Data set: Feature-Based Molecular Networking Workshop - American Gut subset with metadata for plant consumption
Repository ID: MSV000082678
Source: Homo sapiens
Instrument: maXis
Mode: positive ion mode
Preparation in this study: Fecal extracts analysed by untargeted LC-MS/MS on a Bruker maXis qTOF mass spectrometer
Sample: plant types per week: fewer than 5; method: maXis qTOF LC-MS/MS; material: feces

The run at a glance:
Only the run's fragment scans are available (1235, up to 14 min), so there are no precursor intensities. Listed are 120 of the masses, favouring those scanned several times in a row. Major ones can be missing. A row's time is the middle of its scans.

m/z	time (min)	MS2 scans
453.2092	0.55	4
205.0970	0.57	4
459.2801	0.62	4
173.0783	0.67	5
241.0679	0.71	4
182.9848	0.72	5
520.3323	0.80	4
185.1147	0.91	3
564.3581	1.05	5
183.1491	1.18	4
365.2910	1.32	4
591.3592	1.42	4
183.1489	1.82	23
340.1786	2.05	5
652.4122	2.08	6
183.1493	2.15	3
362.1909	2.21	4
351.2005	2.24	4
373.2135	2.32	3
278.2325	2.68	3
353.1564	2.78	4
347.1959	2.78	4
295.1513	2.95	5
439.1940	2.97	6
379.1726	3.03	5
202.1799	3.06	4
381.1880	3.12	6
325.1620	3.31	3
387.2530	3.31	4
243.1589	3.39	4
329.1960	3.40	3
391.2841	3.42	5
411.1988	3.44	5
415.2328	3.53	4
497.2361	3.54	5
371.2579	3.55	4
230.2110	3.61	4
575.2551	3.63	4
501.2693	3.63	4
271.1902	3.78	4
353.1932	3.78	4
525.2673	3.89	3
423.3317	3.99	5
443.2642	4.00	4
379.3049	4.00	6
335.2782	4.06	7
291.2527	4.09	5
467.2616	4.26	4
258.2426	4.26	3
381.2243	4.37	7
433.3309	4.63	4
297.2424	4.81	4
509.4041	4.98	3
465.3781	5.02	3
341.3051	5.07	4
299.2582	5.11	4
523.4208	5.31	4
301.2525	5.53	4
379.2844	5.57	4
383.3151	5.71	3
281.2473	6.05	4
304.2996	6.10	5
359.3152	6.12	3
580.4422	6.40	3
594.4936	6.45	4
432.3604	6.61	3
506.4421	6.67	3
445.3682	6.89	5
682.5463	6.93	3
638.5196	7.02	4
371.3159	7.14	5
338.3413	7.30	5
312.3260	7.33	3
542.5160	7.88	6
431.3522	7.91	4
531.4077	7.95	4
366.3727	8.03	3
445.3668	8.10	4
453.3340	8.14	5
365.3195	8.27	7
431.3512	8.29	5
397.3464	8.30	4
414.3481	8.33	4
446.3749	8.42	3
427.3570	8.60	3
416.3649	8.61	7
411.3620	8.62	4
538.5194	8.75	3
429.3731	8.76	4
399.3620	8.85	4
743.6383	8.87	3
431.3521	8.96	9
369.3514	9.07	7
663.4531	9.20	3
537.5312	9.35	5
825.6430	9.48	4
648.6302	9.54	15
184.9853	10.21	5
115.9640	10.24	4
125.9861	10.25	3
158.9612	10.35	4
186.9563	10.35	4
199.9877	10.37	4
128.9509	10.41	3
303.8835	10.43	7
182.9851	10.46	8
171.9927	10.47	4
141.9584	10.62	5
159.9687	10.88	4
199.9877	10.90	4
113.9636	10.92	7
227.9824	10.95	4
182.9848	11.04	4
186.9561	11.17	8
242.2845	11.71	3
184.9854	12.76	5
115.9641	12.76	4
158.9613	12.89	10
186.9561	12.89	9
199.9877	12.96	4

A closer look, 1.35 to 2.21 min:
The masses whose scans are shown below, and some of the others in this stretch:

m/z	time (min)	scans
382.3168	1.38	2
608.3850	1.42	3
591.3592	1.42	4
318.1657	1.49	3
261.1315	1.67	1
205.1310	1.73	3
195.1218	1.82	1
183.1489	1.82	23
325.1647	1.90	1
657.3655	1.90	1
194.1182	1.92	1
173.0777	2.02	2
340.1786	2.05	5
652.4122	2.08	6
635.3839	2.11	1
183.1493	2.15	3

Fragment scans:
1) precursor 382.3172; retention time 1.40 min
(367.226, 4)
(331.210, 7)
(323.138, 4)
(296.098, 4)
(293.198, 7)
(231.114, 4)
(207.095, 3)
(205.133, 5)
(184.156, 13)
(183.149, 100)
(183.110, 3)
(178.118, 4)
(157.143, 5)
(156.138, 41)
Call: Best ion formula, uncertain: C20H40N5O2+. Another ion of the same compound would help confirm this. (p = 0.51).
Peaks:
- m/z 156.138 C9H18NO+
- m/z 183.149 C10H19N2O+
- m/z 184.156 C8H18N5+
- m/z 205.133 C12H17N2O+

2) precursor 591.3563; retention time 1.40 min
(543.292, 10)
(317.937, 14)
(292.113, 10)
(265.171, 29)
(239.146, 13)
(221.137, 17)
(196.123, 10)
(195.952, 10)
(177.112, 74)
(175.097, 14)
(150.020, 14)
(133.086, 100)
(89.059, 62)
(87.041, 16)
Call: Likely HO-PEG13-OH, OCCOCCOCCOCCOCCOCCOCCOCCOCCOCCOCCOCCOCCO (C26H54O14, [M+H]+). (p = 0.82).
Peaks:
- m/z 89.059 C4H9O2+ from *CCOCCO
- m/z 133.086 C6H13O3+ from *CCOCCOCCO
- m/z 175.097 C8H15O4+
- m/z 177.112 C8H17O4+ from *CCOCCOCCOCCO
- m/z 221.137 C10H21O5+ from *CCOCCOCCOCCOCCO
Chance of each structure for C26H54O14 [M+H]+:
- 82% HO-PEG13-OH, OCCOCCOCCOCCOCCOCCOCCOCCOCCOCCOCCOCCOCCO
- 18% other

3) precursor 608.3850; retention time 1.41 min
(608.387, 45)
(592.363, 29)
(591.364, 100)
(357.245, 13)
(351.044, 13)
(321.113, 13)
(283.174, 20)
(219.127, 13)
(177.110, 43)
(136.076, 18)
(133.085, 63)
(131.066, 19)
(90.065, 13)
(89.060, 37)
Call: Appears at about the same time as scan 2, and the two masses fit one molecule, C26H54O14, as [M+H]+ there and [M+NH4]+ here. So this ion is probably C26H58NO14+.

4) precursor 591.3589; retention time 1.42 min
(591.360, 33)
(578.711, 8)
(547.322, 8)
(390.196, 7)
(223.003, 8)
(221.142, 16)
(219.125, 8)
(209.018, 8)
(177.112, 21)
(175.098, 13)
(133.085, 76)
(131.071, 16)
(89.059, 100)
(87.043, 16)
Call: Likely HO-PEG13-OH, OCCOCCOCCOCCOCCOCCOCCOCCOCCOCCOCCOCCOCCO (C26H54O14, [M+H]+). (p = 0.83). Likely class: Organooxygen compounds.
Peaks:
- m/z 87.043 C4H7O2+
- m/z 89.059 C4H9O2+ from *CCOCCO
- m/z 131.071 C6H11O3+
- m/z 133.085 C6H13O3+ from *CCOCCOCCO
- m/z 177.112 C8H17O4+ from *CCOCCOCCOCCO
- m/z 591.360 C26H55O14+ precursor
Chance of each structure for C26H54O14 [M+H]+:
- 83% HO-PEG13-OH, OCCOCCOCCOCCOCCOCCOCCOCCOCCOCCOCCOCCOCCO
- 17% other

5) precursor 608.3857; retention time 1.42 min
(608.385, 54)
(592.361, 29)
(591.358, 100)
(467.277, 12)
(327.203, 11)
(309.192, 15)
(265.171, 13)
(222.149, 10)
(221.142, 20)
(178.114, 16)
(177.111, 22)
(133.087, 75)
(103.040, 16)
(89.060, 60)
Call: Appears at about the same time as scan 2, and together they fit one molecule, C26H54O14, as [M+H]+ there and [M+NH4]+ here. So this ion is probably C26H58NO14+.
Peaks:
- m/z 89.060 C4H9O2+
- m/z 103.040 C4H7O3+
- m/z 177.111 C8H17O4+
- m/z 221.142 C13H19NO2+•
- m/z 222.149 C13H20NO2+
- m/z 309.192 C14H29O7+
- m/z 327.203 C14H31O8+
- m/z 591.358 C26H55O14+ (loss of NH3)
- m/z 608.385 C26H58NO14+ precursor

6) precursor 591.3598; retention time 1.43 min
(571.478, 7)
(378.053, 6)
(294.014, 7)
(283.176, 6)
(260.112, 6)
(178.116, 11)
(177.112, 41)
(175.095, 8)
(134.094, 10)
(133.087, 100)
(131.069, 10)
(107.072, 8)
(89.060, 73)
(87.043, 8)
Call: Likely HO-PEG13-OH, OCCOCCOCCOCCOCCOCCOCCOCCOCCOCCOCCOCCOCCO (C26H54O14, [M+H]+). (p = 0.78). Likely class: Organooxygen compounds. A better scan would help confirm this.
Peaks:
- m/z 87.043 C4H7O2+
- m/z 89.060 C4H9O2+ from *CCOCCO
- m/z 133.087 C6H13O3+ from *CCOCCOCCO
- m/z 177.112 C8H17O4+ from *CCOCCOCCOCCO
- m/z 283.176 C12H27O7+ from *OCCOCCOCCOCCOCCOCCO
Chance of each structure for C26H54O14 [M+H]+:
- 78% HO-PEG13-OH, OCCOCCOCCOCCOCCOCCOCCOCCOCCOCCOCCOCCOCCO
- 22% other

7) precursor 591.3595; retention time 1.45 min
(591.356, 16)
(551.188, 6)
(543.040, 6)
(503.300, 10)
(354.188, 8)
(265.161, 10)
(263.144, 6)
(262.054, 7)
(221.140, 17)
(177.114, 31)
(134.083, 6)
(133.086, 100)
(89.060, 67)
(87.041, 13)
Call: Likely HO-PEG13-OH, OCCOCCOCCOCCOCCOCCOCCOCCOCCOCCOCCOCCOCCO (C26H54O14, [M+H]+). (p = 0.83). Likely class: Organooxygen compounds.
Peaks:
- m/z 89.060 C4H9O2+ from *CCOCCO
- m/z 133.086 C6H13O3+ from *CCOCCOCCO
- m/z 591.356 C26H55O14+ precursor
Chance of each structure for C26H54O14 [M+H]+:
- 83% HO-PEG13-OH, OCCOCCOCCOCCOCCOCCOCCOCCOCCOCCOCCOCCOCCO
- 17% other

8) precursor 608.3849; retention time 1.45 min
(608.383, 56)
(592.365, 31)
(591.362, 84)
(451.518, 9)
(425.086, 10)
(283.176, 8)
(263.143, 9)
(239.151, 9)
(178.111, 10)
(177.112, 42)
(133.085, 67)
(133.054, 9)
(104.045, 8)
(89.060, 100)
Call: Comes out with scan 2, and together they fit one molecule, C26H54O14, as [M+H]+ there and [M+NH4]+ here. Likely HO-PEG13-OH, OCCOCCOCCOCCOCCOCCOCCOCCOCCOCCOCCOCCOCCO (C26H54O14, [M+NH4]+).

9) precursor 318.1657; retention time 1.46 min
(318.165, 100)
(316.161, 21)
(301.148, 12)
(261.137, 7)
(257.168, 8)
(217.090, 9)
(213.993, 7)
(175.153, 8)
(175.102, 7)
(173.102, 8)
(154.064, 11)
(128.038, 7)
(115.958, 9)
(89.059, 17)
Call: Low-mass fragments fit 89.059 C4H9O2+. Often a marker: 89.059 (polyethylene glycol unit); isomers are possible. No formula scored well. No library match.

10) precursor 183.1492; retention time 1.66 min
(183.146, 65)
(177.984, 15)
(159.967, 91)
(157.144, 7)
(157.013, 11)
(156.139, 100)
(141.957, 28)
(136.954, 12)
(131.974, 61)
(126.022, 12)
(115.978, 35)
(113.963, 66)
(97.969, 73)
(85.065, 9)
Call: Losses from the precursor: HCN to 156.139. Low-mass fragments fit 156.139 C9H18NO+, 85.065 C5H9O+. No formula scored well. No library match.

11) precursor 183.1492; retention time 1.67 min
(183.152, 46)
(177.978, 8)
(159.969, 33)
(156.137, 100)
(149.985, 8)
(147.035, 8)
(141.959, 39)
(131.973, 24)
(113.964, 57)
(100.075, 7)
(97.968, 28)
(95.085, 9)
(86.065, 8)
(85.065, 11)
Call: Best ion formula, uncertain: C10H19N2O+. This spectrum alone may not be enough to confirm it. Some main peaks are unassigned, so the spectrum may be mixed.

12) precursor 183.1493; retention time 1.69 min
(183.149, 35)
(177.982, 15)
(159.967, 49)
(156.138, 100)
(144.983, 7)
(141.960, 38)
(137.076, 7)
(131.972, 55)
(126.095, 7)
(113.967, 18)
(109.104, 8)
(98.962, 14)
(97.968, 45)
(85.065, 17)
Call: Ion C10H19N2O+, likely [M+H]+ of C10H18N2O; structure open. Some main peaks are unassigned, so the spectrum may be mixed.

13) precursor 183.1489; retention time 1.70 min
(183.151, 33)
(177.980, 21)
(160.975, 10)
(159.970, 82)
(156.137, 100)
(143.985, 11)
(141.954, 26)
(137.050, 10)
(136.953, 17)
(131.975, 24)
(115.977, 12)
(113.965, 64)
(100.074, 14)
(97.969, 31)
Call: Best ion formula, uncertain: C10H19N2O+. This spectrum alone may not be enough to confirm it. Some main peaks are unassigned, so the spectrum may be mixed.

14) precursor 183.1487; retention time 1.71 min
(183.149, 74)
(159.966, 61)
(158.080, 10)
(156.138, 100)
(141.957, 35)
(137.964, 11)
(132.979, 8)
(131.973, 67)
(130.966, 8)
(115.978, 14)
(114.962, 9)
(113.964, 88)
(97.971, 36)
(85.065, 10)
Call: Ion C10H19N2O+, likely [M+H]+ of C10H18N2O; structure open. Some main peaks are unassigned, so the spectrum may be mixed.

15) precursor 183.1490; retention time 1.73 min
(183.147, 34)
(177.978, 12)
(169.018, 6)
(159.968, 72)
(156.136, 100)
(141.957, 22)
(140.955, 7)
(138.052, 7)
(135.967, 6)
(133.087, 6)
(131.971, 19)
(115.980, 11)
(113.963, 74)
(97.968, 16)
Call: Likely inorganic or metal-containing ion. A better scan would help confirm this. (p = 0.78)

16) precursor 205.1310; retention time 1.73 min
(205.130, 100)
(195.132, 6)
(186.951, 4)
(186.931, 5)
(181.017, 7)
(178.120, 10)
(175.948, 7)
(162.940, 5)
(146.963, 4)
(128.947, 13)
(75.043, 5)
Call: The ion is C10H18N2NaO+. Another ion of the same compound would help confirm this.

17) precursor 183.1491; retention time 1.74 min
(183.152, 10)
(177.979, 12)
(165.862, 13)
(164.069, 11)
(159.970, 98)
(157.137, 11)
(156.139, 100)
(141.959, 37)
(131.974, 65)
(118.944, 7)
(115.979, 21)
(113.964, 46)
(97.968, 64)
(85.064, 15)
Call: Likely inorganic or metal-containing ion. A better scan would help confirm this. (p = 0.78)

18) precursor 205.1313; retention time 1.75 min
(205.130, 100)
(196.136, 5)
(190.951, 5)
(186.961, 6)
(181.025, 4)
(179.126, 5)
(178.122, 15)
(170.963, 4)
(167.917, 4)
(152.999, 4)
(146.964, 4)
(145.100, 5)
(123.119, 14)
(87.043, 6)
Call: The ion is C10H18N2NaO+. Another ion of the same compound would help confirm this.

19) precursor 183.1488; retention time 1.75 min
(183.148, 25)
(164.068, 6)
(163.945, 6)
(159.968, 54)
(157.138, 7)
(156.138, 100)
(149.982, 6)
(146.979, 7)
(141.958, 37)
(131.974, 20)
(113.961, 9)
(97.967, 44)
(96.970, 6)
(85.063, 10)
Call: Ion C10H19N2O+, likely [M+H]+ of C10H18N2O; structure open. Some main peaks are unassigned, so the spectrum may be mixed.

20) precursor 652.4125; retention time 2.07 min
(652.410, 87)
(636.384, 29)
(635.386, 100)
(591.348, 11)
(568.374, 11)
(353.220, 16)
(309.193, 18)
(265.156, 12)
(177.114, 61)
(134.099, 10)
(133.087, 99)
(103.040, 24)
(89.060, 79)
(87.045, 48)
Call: Likely HO-PEG14-OH, OCCOCCOCCOCCOCCOCCOCCOCCOCCOCCOCCOCCOCCOCCO (C28H58O15, [M+NH4]+). (p = 0.82). Likely class: Organooxygen compounds.
Peaks:
- m/z 89.060 C4H9O2+ from *CCOCCO
- m/z 133.087 C6H13O3+ from *CCOCCOCCO
- m/z 309.193 C17H27NO4+•
- m/z 353.220 C19H31NO5+•
- m/z 635.386 C28H59O15+ (loss of NH3)
- m/z 652.410 C28H62NO15+ precursor
Chance of each structure for C28H58O15 [M+NH4]+:
- 82% HO-PEG14-OH, OCCOCCOCCOCCOCCOCCOCCOCCOCCOCCOCCOCCOCCOCCO
- 18% other

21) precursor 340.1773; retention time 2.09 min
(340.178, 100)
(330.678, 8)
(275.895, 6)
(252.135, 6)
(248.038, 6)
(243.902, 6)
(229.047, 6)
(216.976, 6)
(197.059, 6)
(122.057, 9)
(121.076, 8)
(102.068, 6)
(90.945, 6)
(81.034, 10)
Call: Low-mass fragments fit 121.076 C7H9N2+, 81.034 C5H5O+. No formula scored well. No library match.

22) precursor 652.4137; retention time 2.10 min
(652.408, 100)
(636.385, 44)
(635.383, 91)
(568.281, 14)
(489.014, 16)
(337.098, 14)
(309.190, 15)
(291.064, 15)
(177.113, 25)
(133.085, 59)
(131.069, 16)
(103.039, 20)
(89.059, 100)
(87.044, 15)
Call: Likely HO-PEG14-OH, OCCOCCOCCOCCOCCOCCOCCOCCOCCOCCOCCOCCOCCOCCO (C28H58O15, [M+NH4]+). A better scan would help confirm this. (p = 0.76).
Peaks:
- m/z 87.044 C4H7O2+
- m/z 89.059 C4H9O2+ from *CCOCCO
- m/z 103.039 C4H7O3+
- m/z 177.113 C8H17O4+ from *CCOCCOCCOCCO
- m/z 309.190 C14H29O7+ from *CCOCCOCCOCCOCCOCCOCCO
- m/z 337.098 C9H21O13+
- m/z 635.383 C28H59O15+ (loss of NH3)
- m/z 652.408 C28H62NO15+ precursor
Chance of each structure for C28H58O15 [M+NH4]+:
- 76% HO-PEG14-OH, OCCOCCOCCOCCOCCOCCOCCOCCOCCOCCOCCOCCOCCOCCO
- 24% other

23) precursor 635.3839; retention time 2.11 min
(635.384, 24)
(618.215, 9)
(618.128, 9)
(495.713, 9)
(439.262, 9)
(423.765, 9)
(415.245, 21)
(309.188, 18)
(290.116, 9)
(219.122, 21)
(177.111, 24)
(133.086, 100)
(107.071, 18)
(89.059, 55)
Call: Elutes with scan 20, and together they fit one molecule, C28H58O15, as [M+NH4]+ there and [M+H]+ here. Likely HO-PEG14-OH, OCCOCCOCCOCCOCCOCCOCCOCCOCCOCCOCCOCCOCCOCCO (C28H58O15, [M+H]+). (p = 0.83). Likely class: Organooxygen compounds.
Peaks:
- m/z 89.059 C4H9O2+ from *CCOCCO
- m/z 107.071 C4H11O3+ from *OCCOCCO
- m/z 133.086 C6H13O3+ from *CCOCCOCCO
- m/z 219.122 C10H19O5+
- m/z 635.384 C28H59O15+ precursor
Chance of each structure for C28H58O15 [M+H]+:
- 83% HO-PEG14-OH, OCCOCCOCCOCCOCCOCCOCCOCCOCCOCCOCCOCCOCCOCCO
- 17% other

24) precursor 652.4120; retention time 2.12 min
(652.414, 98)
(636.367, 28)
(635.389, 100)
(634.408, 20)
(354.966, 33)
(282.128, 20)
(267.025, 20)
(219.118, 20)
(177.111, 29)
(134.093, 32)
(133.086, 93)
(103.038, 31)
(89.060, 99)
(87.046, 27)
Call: Best ion formula, uncertain: C28H62NO15+.

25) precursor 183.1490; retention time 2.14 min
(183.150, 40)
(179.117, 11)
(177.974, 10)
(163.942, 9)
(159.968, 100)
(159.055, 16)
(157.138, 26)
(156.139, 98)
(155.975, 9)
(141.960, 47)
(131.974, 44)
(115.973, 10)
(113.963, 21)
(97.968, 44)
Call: Ion C10H19N2O+, likely [M+H]+ of C10H18N2O; structure open. Some main peaks are unassigned, so the spectrum may be mixed.

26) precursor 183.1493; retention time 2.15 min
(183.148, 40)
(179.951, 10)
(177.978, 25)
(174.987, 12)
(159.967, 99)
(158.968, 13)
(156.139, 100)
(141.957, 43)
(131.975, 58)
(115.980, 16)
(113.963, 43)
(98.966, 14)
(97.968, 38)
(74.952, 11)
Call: Ion C10H19N2O+, likely [M+H]+ of C10H18N2O; structure open. Some main peaks are unassigned, so the spectrum may be mixed.

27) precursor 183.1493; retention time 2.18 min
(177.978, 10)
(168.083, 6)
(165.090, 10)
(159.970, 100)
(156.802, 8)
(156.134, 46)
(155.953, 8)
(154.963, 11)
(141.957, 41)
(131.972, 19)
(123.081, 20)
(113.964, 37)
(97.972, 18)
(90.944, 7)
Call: Best ion formula, uncertain: C10H19N2O+. This spectrum alone may not be enough to confirm it. Some main peaks are unassigned, so the spectrum may be mixed.

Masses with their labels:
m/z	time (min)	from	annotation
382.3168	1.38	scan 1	tentatively C20H40N5O2+
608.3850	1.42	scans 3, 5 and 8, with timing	probably [M+NH4]+ of the molecule that gives 591.3592 (likely HO-PEG13-OH), usually a lab contaminant
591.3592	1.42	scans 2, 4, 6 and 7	likely HO-PEG13-OH, C26H54O14 [M+H]+, usually a lab contaminant
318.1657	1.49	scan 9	unknown
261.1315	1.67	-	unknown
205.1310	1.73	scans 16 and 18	probably C10H18N2NaO+
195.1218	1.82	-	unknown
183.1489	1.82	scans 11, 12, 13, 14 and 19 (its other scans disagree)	probably C10H18N2O [M+H]+ (the spectrum may be mixed)
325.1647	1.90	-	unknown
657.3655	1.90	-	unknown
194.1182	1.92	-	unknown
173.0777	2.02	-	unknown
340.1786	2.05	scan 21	unknown
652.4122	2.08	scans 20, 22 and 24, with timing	probably [M+NH4]+ of the molecule that gives 635.3839 (likely HO-PEG14-OH), usually a lab contaminant
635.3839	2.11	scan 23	likely HO-PEG14-OH, C28H58O15 [M+H]+, usually a lab contaminant
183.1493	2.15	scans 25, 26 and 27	probably C10H18N2O [M+H]+ (the spectrum may be mixed)

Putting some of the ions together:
- At 1.42 min, 2 masses probably come from one molecule, likely HO-PEG13-OH (C26H54O14), usually a lab contaminant: 591.3592 [M+H]+ and 608.3850 [M+NH4]+.
- At 2.11 min, 2 masses probably come from one molecule, likely HO-PEG14-OH (C28H58O15), usually a lab contaminant: 635.3839 [M+H]+ and 652.4122 [M+NH4]+.